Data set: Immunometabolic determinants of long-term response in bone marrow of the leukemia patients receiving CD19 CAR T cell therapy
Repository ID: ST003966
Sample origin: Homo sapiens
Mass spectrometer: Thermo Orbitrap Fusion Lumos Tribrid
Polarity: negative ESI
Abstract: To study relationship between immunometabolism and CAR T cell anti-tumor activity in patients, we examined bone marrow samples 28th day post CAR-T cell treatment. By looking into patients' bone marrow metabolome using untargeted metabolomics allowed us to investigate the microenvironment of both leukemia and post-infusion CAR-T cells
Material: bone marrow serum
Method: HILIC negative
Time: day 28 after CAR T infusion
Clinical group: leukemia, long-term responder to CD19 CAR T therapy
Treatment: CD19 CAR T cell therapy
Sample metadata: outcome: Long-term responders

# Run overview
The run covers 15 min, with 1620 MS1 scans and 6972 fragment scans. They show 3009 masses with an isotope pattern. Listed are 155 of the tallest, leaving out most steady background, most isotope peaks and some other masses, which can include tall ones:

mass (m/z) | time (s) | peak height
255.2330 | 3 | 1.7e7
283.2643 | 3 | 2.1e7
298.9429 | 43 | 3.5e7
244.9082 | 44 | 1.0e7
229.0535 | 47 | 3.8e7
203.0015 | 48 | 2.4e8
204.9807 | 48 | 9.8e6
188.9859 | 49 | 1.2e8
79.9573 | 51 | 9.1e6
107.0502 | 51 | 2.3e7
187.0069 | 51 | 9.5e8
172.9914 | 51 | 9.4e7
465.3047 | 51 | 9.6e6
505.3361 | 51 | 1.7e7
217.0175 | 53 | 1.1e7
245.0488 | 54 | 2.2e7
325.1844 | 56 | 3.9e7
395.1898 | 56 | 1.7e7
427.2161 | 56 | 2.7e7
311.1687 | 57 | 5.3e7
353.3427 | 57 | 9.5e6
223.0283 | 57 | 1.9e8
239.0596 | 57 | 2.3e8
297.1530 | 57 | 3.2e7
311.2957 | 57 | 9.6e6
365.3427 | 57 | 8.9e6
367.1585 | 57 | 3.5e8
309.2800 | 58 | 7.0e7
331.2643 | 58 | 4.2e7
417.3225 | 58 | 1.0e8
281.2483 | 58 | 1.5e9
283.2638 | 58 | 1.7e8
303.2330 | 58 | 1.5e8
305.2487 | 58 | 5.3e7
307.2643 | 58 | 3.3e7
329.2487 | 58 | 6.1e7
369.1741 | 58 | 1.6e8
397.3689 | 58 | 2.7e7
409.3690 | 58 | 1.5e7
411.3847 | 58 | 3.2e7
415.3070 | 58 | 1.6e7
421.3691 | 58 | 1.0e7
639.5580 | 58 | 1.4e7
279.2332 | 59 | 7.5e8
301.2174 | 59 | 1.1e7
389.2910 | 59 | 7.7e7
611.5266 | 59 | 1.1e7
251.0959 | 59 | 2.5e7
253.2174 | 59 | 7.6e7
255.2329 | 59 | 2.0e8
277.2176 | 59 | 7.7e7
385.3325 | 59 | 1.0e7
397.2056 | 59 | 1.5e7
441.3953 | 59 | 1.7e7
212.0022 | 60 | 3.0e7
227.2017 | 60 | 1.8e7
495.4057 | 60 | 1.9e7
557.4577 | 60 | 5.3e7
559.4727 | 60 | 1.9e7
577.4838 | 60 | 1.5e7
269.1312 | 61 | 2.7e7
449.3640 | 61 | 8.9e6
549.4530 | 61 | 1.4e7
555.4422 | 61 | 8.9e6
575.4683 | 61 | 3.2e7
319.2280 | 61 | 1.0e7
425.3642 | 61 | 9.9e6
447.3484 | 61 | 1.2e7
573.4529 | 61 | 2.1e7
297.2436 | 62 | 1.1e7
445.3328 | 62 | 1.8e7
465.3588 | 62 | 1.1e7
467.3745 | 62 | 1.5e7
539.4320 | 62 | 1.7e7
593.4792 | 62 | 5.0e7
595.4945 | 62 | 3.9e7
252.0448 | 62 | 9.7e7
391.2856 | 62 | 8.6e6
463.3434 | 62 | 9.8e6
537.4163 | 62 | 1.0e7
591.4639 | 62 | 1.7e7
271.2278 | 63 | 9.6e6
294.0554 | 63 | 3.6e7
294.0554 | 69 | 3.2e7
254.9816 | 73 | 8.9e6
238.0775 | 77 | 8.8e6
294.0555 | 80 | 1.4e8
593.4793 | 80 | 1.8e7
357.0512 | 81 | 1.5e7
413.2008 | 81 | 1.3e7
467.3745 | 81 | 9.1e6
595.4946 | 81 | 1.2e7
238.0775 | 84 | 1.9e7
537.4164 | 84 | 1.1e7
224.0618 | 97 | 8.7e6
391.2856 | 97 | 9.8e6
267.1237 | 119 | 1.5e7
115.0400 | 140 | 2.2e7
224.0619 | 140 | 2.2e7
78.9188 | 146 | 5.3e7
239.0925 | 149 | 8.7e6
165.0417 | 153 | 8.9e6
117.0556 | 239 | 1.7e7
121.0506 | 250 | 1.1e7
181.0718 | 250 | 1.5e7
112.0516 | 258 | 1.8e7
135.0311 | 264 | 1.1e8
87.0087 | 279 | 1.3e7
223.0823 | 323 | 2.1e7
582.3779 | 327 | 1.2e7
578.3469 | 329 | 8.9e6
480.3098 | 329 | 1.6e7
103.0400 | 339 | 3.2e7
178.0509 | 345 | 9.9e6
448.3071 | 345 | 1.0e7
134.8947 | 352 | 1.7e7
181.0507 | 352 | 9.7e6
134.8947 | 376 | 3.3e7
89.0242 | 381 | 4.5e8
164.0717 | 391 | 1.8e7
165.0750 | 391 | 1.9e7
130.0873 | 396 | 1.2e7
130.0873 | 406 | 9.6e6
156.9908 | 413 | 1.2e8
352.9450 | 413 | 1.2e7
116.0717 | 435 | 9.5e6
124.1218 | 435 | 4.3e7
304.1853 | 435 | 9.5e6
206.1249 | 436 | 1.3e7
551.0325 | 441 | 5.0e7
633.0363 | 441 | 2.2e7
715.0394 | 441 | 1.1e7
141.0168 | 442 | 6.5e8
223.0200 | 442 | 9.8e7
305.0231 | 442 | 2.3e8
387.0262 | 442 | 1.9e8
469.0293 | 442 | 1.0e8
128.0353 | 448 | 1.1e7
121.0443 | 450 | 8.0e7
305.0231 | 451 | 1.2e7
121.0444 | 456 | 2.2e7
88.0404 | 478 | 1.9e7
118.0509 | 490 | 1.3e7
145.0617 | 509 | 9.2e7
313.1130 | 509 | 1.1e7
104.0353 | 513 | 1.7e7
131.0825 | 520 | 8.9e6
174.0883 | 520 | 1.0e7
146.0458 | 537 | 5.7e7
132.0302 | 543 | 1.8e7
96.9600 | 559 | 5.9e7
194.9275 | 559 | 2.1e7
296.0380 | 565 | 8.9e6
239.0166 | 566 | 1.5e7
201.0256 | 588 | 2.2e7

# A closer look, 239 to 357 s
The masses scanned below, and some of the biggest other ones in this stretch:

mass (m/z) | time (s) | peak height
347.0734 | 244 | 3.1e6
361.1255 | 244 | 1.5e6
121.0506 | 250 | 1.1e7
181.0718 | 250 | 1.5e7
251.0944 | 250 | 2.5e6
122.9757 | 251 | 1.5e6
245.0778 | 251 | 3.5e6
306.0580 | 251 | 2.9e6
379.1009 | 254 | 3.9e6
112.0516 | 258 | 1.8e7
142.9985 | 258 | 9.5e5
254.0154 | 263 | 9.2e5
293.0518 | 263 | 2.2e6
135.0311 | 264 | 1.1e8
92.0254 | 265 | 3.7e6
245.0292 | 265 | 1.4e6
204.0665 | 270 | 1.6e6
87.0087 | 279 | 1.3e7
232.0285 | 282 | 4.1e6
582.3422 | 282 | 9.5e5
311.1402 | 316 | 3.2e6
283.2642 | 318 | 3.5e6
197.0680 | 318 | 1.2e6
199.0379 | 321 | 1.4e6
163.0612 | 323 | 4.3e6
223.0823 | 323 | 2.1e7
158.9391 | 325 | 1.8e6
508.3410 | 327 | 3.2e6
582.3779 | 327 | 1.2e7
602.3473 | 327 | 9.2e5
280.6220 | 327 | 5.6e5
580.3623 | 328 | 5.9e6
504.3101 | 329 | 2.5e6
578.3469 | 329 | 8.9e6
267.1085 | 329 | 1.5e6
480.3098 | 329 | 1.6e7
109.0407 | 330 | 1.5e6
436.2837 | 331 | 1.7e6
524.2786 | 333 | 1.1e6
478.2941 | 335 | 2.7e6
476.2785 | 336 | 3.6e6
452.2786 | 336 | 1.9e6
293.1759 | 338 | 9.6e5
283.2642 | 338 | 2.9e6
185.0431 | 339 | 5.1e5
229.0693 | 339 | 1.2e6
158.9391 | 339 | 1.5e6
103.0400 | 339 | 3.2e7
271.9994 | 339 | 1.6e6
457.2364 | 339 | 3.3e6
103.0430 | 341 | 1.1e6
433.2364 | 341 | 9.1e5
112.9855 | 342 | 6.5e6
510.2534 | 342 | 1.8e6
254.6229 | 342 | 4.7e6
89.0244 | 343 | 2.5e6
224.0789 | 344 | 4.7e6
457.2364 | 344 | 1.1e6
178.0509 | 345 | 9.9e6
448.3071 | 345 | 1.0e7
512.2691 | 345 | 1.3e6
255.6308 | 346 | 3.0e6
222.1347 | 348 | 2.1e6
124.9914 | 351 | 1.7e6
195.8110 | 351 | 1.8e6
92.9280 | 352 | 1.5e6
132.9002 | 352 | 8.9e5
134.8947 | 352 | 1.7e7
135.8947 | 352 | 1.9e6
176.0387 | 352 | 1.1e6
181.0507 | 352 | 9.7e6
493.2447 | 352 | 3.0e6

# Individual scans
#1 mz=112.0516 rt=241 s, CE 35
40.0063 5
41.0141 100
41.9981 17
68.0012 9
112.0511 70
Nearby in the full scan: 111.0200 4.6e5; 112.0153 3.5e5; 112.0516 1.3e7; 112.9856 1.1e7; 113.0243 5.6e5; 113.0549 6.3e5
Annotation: [M-H]- of C4H7N3O, probably Creatinine, CN1CC(=O)NC1=N. Likely class: Carboxylic acids and derivatives.
Structure candidates for C4H7N3O [M-H]-, most likely first:
  Creatinine, CN1CC(=O)NC1=N 0.75
  2-amino-N-cyanopropanamide, CC(N)C(=O)NC#N 0.04
  other 0.21
Peak formulas, by exact mass:
  41.9981: CNO- cyanate
  112.0511: C4H6N3O- (precursor)

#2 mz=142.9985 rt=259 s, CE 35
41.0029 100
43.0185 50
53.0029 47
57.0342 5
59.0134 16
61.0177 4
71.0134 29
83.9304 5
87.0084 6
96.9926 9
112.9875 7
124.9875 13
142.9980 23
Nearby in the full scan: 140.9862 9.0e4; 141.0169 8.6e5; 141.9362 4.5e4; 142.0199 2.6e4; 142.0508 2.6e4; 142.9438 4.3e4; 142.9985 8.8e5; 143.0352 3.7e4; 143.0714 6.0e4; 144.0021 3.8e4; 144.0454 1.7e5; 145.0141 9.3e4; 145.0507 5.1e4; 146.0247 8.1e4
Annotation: Ion formula C5H3O5-; adduct and structure open.
Peak formulas, by exact mass:
  41.0029: C2HO-
  43.0185: C2H3O-
  53.0029: C3HO-
  59.0134: C2H3O2-
  71.0134: C3H3O2-
  87.0084: C3H3O3-
  96.9926: C4HO3-
  112.9875: C4HO4-
  142.9980: C5H3O5- (precursor)

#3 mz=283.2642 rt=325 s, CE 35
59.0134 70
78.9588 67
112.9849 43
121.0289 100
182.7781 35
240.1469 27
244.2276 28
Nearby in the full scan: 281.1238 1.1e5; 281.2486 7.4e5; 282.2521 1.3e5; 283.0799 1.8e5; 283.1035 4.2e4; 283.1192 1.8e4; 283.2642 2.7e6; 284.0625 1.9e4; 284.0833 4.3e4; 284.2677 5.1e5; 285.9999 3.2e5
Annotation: C18H35O2-; most likely C18H36O2 as [M-H]-. No structure assigned. Much of the strong signal is not assigned to this ion.

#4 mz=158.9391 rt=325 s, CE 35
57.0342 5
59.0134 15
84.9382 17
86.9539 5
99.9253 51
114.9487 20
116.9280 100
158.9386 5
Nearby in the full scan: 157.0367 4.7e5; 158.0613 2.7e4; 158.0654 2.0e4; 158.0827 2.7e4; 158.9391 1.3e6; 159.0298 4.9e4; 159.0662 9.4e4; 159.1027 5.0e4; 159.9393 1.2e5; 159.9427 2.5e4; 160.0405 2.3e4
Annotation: Likely inorganic or metal-containing ion.

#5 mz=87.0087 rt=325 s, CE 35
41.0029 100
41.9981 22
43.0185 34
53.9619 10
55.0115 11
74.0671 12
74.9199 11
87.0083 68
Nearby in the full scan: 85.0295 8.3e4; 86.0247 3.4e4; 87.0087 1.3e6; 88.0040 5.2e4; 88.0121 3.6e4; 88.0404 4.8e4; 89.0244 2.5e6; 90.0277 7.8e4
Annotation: Ion formula C3H3O3-; adduct and structure open. This scan alone may not settle the call.
Peak formulas, by exact mass:
  41.0029: C2HO-
  43.0185: C2H3O-
  87.0083: C3H3O3- (precursor)

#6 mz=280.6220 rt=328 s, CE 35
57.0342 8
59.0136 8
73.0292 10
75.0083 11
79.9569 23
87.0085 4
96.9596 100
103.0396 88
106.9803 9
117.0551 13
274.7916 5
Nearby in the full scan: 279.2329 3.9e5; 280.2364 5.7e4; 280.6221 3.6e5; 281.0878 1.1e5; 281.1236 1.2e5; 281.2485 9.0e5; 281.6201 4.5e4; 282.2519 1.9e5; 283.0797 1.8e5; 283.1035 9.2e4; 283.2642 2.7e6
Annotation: Low-mass fragments fit 75.0083 C2H3O3-, 73.0292 C3H5O2-, 59.0136 C2H3O2-, 57.0342 C3H5O-. No confident formula. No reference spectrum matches. The spectrum may be mixed.

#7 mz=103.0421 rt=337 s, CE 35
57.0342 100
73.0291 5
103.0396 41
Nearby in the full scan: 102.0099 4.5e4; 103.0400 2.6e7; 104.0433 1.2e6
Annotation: Ion formula C4H7O3-; adduct and structure open.
Peak formulas, by exact mass:
  57.0342: C3H5O-
  73.0291: C3H5O2-
  103.0396: C4H7O3- (precursor)

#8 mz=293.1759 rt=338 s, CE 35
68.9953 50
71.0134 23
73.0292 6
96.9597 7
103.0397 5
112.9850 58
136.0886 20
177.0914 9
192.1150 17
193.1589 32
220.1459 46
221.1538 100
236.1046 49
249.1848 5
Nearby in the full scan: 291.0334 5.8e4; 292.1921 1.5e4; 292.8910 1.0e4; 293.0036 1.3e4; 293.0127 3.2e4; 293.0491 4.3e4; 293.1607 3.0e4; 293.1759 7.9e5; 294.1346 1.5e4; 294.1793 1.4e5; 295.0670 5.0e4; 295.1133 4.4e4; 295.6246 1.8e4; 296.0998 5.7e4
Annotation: C17H25O4-; most likely C17H26O4 as [M-H]-. No structure assigned.
Structure candidates for C17H26O4 [M-H]-, most likely first:
  CC(C)(C)C1=CC(O)(CCC(=O)O)C=C(C(C)(C)C)C1=O 0.12
  2-(3,5-ditert-butyl-4-hydroxyphenoxy)propanoic acid, CC(Oc1cc(C(C)(C)C)c(O)c(C(C)(C)C)c1)C(=O)O 0.11
  other 0.77
Peak formulas, by exact mass:
  71.0134: C3H3O2-
  73.0292: C3H5O2-
  103.0397: C4H7O3-
  136.0886: C9H12O-•
  177.0914: C11H13O2-
  192.1150: C12H16O2-•
  193.1589: C13H21O-
  220.1459: C14H20O2-•
  221.1538: C14H21O2-
  236.1046: C13H16O4-•
  249.1848: C16H25O2-

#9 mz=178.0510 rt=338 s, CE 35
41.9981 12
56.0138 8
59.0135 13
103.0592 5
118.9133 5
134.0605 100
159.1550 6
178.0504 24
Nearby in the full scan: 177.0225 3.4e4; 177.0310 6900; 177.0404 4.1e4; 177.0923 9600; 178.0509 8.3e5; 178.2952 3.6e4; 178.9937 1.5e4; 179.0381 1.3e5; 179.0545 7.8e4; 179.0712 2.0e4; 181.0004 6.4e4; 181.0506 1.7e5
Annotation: Ion formula C9H8NO3-; adduct and structure open.
Peak formulas, by exact mass:
  41.9981: CNO-
  56.0138: C2H2NO-
  59.0135: C2H3O2-
  134.0605: C8H8NO-
  178.0504: C9H8NO3- (precursor)

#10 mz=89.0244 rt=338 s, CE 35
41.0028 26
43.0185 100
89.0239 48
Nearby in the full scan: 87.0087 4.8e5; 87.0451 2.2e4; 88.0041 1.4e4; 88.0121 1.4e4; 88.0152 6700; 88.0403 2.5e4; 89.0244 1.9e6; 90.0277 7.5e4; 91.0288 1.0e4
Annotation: Ion formula C3H5O3-; adduct and structure open.
Peak formulas, by exact mass:
  41.0028: C2HO-
  43.0185: C2H3O-
  89.0239: C3H5O3- (precursor)

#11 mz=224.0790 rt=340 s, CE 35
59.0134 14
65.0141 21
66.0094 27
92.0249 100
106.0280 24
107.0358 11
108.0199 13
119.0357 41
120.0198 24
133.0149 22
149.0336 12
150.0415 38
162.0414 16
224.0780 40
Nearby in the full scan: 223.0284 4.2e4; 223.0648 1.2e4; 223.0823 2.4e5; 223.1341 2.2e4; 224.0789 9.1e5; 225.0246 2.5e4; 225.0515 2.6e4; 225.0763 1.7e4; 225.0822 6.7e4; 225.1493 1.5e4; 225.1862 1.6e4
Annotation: [M-H]-, C8H11N5O3, Nc1nc2c(ncn2COCCO)c(=O)[nH]1, Acyclovir [level 2]. Compound class: Organoheterocyclic compounds / Imidazopyrimidines.
Peak formulas, by exact mass:
  59.0134: C2H3O2-
  65.0141: C3HN2-
  92.0249: C4H2N3-
  106.0280: C4H2N4-•
  107.0358: C4H3N4-
  108.0199: C4H2N3O-
  119.0357: C5H3N4-
  149.0336: C5H3N5O-•
  150.0415: C5H4N5O- from *n1cnc2c(=O)[nH]c(N)nc21
  162.0414: C6H4N5O- from *Cn1cnc2c(=O)[nH]c(N)nc21
  224.0780: C8H10N5O3- (precursor)

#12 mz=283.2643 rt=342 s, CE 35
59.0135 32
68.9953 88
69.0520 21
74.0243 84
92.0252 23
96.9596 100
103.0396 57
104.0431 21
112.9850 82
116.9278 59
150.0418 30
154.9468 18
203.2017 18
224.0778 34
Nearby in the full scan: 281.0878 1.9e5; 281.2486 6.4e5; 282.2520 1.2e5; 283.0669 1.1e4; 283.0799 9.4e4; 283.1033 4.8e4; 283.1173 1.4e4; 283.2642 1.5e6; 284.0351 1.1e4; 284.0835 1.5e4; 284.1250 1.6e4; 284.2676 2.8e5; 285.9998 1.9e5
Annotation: Tentative composition C18H35O2-. This scan alone may not settle the call. Much of the strong signal is not assigned to this ion.

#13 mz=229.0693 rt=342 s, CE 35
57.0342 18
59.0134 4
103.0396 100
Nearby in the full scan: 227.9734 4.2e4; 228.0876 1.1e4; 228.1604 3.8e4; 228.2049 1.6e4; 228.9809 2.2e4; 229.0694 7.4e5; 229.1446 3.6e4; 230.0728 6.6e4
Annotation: Low-mass fragments fit 103.0396 C4H7O3-, 57.0342 C3H5O-. No confident formula. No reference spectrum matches.

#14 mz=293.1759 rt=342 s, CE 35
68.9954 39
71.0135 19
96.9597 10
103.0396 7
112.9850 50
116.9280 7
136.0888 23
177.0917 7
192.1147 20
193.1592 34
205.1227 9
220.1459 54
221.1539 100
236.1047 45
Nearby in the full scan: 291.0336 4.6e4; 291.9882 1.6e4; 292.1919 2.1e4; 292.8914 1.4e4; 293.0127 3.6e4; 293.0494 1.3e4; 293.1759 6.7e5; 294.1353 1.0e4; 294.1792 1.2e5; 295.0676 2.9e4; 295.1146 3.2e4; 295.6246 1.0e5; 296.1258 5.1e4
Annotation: C17H25O4-; most likely C17H26O4 as [M-H]-. No structure assigned.
Structure candidates for C17H26O4 [M-H]-, most likely first:
  CC(C)(C)C1=CC(O)(CCC(=O)O)C=C(C(C)(C)C)C1=O 0.12
  2-(3,5-ditert-butyl-4-hydroxyphenoxy)propanoic acid, CC(Oc1cc(C(C)(C)C)c(O)c(C(C)(C)C)c1)C(=O)O 0.11
  other 0.77
Peak formulas, by exact mass:
  71.0135: C3H3O2-
  103.0396: C4H7O3-
  136.0888: C9H12O-•
  177.0917: C11H13O2-
  192.1147: C12H16O2-•
  193.1592: C13H21O-
  205.1227: C13H17O2-
  220.1459: C14H20O2-•
  221.1539: C14H21O2-
  236.1047: C13H16O4-•

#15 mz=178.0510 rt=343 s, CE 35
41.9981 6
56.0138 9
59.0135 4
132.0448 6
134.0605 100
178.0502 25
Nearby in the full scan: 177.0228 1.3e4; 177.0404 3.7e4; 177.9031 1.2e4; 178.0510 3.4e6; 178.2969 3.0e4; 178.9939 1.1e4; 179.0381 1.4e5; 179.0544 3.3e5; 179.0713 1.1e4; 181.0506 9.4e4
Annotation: Ion formula C9H8NO3-; adduct and structure open.
Peak formulas, by exact mass:
  41.9981: CNO-
  56.0138: C2H2NO-
  59.0135: C2H3O2-
  132.0448: C8H6NO-
  134.0605: C8H8NO-
  178.0502: C9H8NO3- (precursor)

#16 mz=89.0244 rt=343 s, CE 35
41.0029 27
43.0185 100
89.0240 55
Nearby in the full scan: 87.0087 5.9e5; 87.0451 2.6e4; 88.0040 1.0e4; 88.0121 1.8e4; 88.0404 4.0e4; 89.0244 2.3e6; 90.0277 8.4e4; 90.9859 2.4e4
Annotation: Ion formula C3H5O3-; adduct and structure open.
Peak formulas, by exact mass:
  41.0029: C2HO-
  43.0185: C2H3O-
  89.0240: C3H5O3- (precursor)

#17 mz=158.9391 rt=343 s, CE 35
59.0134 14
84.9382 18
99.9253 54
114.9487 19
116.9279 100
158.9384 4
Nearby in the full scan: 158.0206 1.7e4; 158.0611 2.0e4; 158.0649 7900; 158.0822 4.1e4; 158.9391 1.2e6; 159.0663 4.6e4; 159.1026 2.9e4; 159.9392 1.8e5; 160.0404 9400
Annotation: Likely inorganic or metal-containing ion.

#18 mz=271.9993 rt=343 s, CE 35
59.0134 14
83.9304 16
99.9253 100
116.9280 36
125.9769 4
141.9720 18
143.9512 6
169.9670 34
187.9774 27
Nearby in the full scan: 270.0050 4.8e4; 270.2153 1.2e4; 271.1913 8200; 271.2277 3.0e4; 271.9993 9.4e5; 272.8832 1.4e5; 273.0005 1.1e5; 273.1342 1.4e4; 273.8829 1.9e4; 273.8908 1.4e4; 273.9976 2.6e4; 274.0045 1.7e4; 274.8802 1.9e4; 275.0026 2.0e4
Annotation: Likely inorganic or metal-containing ion.

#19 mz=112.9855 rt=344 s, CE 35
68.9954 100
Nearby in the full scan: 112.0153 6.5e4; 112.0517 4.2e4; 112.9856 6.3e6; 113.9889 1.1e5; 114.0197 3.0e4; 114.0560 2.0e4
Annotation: [M-H]- of C2HF3O2; a weak lead is Trifluoroacetic acid, O=C(O)C(F)(F)F or something close to it. Likely class: Carboxylic acids and derivatives.
Structure candidates for C2HF3O2 [M-H]-, most likely first:
  Trifluoroacetic acid, O=C(O)C(F)(F)F 0.49
  other 0.51
Peak formulas, by exact mass:
  68.9954: CF3-

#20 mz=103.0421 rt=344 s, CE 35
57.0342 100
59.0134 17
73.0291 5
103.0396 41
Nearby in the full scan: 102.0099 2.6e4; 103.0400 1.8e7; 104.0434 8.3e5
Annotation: Ion formula C4H7O3-; adduct and structure open.
Peak formulas, by exact mass:
  57.0342: C3H5O-
  59.0134: C2H3O2-
  73.0291: C3H5O2-
  103.0396: C4H7O3- (precursor)

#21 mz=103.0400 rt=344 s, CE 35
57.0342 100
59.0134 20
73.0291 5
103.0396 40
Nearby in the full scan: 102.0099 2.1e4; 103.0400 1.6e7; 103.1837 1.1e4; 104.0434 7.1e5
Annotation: Ion formula C4H7O3-; adduct and structure open.
Peak formulas, by exact mass:
  57.0342: C3H5O-
  59.0134: C2H3O2-
  73.0291: C3H5O2-
  103.0396: C4H7O3- (precursor)

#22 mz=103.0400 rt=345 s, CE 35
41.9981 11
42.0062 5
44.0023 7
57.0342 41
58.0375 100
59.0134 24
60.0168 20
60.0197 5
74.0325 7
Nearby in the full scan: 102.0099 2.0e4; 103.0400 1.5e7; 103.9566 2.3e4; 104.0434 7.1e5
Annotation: Ion formula C4H7O3-; adduct and structure open. Much of the strong signal is not assigned to this ion.

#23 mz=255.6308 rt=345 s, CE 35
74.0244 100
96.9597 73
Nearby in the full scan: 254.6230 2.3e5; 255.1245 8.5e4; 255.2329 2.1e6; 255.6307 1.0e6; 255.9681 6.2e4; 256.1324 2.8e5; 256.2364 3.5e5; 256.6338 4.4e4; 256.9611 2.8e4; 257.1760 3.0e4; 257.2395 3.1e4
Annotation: Likely multiply charged ion. Another ion of the same compound would help confirm this. The spectrum may be mixed.

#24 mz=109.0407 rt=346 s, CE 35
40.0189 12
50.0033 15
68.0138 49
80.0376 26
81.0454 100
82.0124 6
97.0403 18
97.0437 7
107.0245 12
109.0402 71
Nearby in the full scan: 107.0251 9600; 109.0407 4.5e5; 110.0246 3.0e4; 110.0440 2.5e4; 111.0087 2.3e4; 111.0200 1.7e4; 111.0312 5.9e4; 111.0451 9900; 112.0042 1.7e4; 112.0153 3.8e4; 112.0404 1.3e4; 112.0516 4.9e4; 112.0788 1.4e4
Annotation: [M-H]- of C5H6N2O; best candidate, uncertain: Imidazole-4-acetaldehyde, O=CCc1c[nH]cn1.
Structure candidates for C5H6N2O [M-H]-, most likely first:
  Imidazole-4-acetaldehyde, O=CCc1c[nH]cn1 0.56
  2-methyl-1H-imidazole-5-carbaldehyde, Cc1ncc(C=O)[nH]1 0.07
  2-(1H-imidazol-2-yl)ethenol, OC=Cc1ncc[nH]1 0.03
  other 0.34
Peak formulas, by exact mass:
  40.0189: C2H2N-
  50.0033: C3N-
  68.0138: C3H2NO-
  80.0376: C4H4N2-•
  81.0454: C4H5N2-
  109.0402: C5H5N2O- (precursor)

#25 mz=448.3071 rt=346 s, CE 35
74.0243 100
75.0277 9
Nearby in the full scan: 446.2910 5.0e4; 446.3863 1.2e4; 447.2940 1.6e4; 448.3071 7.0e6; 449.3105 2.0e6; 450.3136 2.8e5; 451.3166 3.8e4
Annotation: C26H42NO5-; most likely C26H43NO5 as [M-H]-. No structure assigned. Likely class: Steroids and steroid derivatives.
Structure candidates for C26H43NO5 [M-H]-, most likely first:
  glycodeoxycholic acid, CC(CCC(=O)NCC(=O)O)C1CCC2C3CCC4CC(O)CCC4(C)C3CC(O)C12C 0.26
  Glycoursodeoxycholic acid, CC(CCC(=O)NCC(=O)O)C1CCC2C3C(O)CC4CC(O)CCC4(C)C3CCC12C 0.11
  Glycohyodeoxycholic acid, CC(CCC(=O)NCC(=O)O)C1CCC2C3CC(O)C4CC(O)CCC4(C)C3CCC12C 0.08
  other 0.55
Peak formulas, by exact mass:
  74.0243: C2H4NO2-

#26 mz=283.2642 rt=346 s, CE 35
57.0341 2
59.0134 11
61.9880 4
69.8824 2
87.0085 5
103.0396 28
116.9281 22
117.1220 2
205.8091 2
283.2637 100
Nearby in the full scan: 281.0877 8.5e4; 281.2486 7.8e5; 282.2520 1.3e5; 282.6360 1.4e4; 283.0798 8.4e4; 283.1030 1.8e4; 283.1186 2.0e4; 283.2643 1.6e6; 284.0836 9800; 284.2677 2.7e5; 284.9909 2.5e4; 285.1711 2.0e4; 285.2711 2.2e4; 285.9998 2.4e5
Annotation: Tentative composition C18H35O2-.

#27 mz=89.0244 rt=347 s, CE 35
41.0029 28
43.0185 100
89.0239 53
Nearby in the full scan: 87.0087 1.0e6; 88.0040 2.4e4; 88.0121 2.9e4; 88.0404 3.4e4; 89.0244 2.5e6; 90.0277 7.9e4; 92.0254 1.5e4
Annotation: Ion formula C3H5O3-; adduct and structure open.
Peak formulas, by exact mass:
  41.0029: C2HO-
  43.0185: C2H3O-
  89.0239: C3H5O3- (precursor)

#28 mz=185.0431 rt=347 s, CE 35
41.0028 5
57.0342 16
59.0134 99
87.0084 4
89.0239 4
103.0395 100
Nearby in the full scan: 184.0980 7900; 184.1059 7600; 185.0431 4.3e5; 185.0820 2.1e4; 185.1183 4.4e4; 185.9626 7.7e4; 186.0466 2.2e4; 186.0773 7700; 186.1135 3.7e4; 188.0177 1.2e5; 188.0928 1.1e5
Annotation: Comes out with scan 21, and together they fit one molecule, C4H8O3, as [M-H]- there and [M-H+CH3COONa]- here. The ion is then C6H10NaO5-.
Peak formulas, by exact mass:
  41.0028: C2HO-
  57.0342: C3H5O-
  59.0134: C2H3O2-
  87.0084: C3H3O3-
  89.0239: C3H5O3-
  103.0395: C4H7O3-

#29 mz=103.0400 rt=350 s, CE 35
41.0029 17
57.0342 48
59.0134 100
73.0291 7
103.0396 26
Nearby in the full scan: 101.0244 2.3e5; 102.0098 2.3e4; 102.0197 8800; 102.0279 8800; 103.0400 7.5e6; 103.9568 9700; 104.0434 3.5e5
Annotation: Ion formula C4H7O3-; adduct and structure open.
Peak formulas, by exact mass:
  41.0029: C2HO-
  57.0342: C3H5O-
  59.0134: C2H3O2-
  73.0291: C3H5O2-
  103.0396: C4H7O3- (precursor)

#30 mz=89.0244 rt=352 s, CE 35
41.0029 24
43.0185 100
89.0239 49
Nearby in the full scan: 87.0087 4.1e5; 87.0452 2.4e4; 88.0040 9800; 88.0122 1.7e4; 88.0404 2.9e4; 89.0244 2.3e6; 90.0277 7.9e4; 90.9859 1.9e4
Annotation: Ion formula C3H5O3-; adduct and structure open.
Peak formulas, by exact mass:
  41.0029: C2HO-
  43.0185: C2H3O-
  89.0239: C3H5O3- (precursor)

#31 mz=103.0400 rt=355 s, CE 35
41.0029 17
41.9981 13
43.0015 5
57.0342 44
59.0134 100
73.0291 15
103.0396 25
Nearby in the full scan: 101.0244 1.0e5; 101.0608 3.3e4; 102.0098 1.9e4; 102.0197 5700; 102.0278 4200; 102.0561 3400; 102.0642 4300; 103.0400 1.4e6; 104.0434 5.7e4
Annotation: Ion formula C4H7O3-; adduct and structure open.
Peak formulas, by exact mass:
  41.0029: C2HO-
  57.0342: C3H5O-
  59.0134: C2H3O2-
  73.0291: C3H5O2-
  103.0396: C4H7O3- (precursor)

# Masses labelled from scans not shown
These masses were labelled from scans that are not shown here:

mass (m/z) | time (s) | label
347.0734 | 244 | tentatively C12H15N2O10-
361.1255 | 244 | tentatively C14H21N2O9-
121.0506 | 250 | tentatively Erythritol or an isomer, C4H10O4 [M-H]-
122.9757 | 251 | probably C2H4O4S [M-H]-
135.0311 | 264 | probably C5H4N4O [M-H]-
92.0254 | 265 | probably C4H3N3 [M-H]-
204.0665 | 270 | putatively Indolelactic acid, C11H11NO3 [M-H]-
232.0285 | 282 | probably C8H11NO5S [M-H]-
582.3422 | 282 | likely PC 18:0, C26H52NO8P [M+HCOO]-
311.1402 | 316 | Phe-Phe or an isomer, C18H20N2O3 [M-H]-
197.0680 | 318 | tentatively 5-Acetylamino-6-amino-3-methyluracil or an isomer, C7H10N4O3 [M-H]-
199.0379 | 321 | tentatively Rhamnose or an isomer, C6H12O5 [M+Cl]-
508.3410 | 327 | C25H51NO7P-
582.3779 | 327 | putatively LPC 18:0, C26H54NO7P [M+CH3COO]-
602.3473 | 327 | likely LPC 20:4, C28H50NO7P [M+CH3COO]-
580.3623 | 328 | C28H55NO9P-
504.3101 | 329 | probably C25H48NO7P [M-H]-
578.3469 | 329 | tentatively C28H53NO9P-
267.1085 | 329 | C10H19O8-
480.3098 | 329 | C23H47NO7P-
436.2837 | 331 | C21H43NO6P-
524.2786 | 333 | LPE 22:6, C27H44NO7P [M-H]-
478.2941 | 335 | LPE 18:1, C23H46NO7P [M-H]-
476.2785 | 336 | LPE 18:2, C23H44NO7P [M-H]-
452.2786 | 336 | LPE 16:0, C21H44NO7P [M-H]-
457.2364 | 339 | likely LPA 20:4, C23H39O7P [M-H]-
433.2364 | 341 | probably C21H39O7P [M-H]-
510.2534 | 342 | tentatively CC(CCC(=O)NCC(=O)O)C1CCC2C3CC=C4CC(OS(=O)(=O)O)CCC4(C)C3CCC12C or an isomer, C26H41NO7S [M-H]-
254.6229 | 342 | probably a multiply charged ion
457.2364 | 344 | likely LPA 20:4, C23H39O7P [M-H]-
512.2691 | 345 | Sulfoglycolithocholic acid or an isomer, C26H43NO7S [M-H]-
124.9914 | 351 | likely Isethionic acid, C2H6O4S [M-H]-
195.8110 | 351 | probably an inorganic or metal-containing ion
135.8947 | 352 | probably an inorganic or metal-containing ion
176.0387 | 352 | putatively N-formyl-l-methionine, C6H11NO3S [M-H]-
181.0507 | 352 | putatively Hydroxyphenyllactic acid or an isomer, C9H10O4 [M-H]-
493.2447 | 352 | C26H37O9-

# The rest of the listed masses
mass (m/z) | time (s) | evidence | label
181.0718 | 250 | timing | probably [M+CH3COO]- of the molecule that gives 121.0506 (tentatively Erythritol or an isomer)
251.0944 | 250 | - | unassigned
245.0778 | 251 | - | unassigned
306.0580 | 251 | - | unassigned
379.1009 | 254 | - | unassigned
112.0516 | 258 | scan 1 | likely Creatinine, C4H7N3O [M-H]-
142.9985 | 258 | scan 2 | C5H3O5-
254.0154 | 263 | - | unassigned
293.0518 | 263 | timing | probably [2M+Na-2H]- of the molecule that gives 135.0311 (C5H4N4O)
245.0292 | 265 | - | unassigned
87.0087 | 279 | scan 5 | probably C3H3O3-
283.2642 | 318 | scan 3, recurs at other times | probably C18H36O2 [M-H]- (the spectrum may be mixed) (perhaps background, or a peak's tail)
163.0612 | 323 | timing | probably [M-H]- of the molecule that gives 199.0379 (tentatively Rhamnose or an isomer)
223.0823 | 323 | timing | probably [M+CH3COO]- of the molecule that gives 199.0379 (tentatively Rhamnose or an isomer)
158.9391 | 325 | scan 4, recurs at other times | probably an inorganic or metal-containing ion (perhaps background, or a peak's tail)
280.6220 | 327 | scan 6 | unassigned
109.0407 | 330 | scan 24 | tentatively Imidazole-4-acetaldehyde, C5H6N2O [M-H]-
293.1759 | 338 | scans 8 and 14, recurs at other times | probably C17H26O4 [M-H]- (perhaps background, or a peak's tail)
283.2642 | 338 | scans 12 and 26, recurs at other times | tentatively C18H35O2- (the spectrum may be mixed) (perhaps background, or a peak's tail)
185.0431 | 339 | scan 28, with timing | probably [M-H+CH3COONa]- of the molecule that gives 103.0400 (C4H8O3)
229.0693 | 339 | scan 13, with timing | probably [2M+Na-2H]- of the molecule that gives 103.0400 (C4H8O3)
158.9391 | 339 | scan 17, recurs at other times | probably an inorganic or metal-containing ion (perhaps background, or a peak's tail)
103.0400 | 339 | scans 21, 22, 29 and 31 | C4H7O3-, which with 185.0431 and 229.0693 fits [M-H]- of C4H8O3
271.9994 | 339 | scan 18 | probably an inorganic or metal-containing ion
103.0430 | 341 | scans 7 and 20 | C4H7O3-
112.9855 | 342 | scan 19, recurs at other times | tentatively Trifluoroacetic acid or an isomer, C2HF3O2 [M-H]-, usually a lab contaminant (perhaps background, or a peak's tail)
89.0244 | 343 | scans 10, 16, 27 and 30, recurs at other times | C3H5O3- (perhaps background, or a peak's tail)
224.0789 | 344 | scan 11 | putatively Acyclovir, C8H11N5O3 [M-H]-
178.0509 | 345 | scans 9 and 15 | C9H8NO3-
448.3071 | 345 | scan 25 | probably C26H43NO5 [M-H]-
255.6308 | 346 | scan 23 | probably a multiply charged ion
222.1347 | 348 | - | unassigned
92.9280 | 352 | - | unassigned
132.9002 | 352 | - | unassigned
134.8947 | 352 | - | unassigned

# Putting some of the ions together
- At 250 s, 2 masses probably come from one molecule, tentatively Erythritol or an isomer (C4H10O4): 121.0506 [M-H]- and 181.0718 [M+CH3COO]-.
- At 264 s, 2 masses probably come from one molecule, C5H4N4O: 135.0311 [M-H]- and 293.0518 [2M+Na-2H]-.
- At 321 s, 3 masses probably come from one molecule, tentatively Rhamnose or an isomer (C6H12O5): 199.0379 [M+Cl]-, 163.0612 [M-H]- and 223.0823 [M+CH3COO]-.
- At 339 s, 3 masses probably come from one molecule, C4H8O3: 103.0400 [M-H]-, 185.0431 [M-H+CH3COONa]- and 229.0693 [2M+Na-2H]-.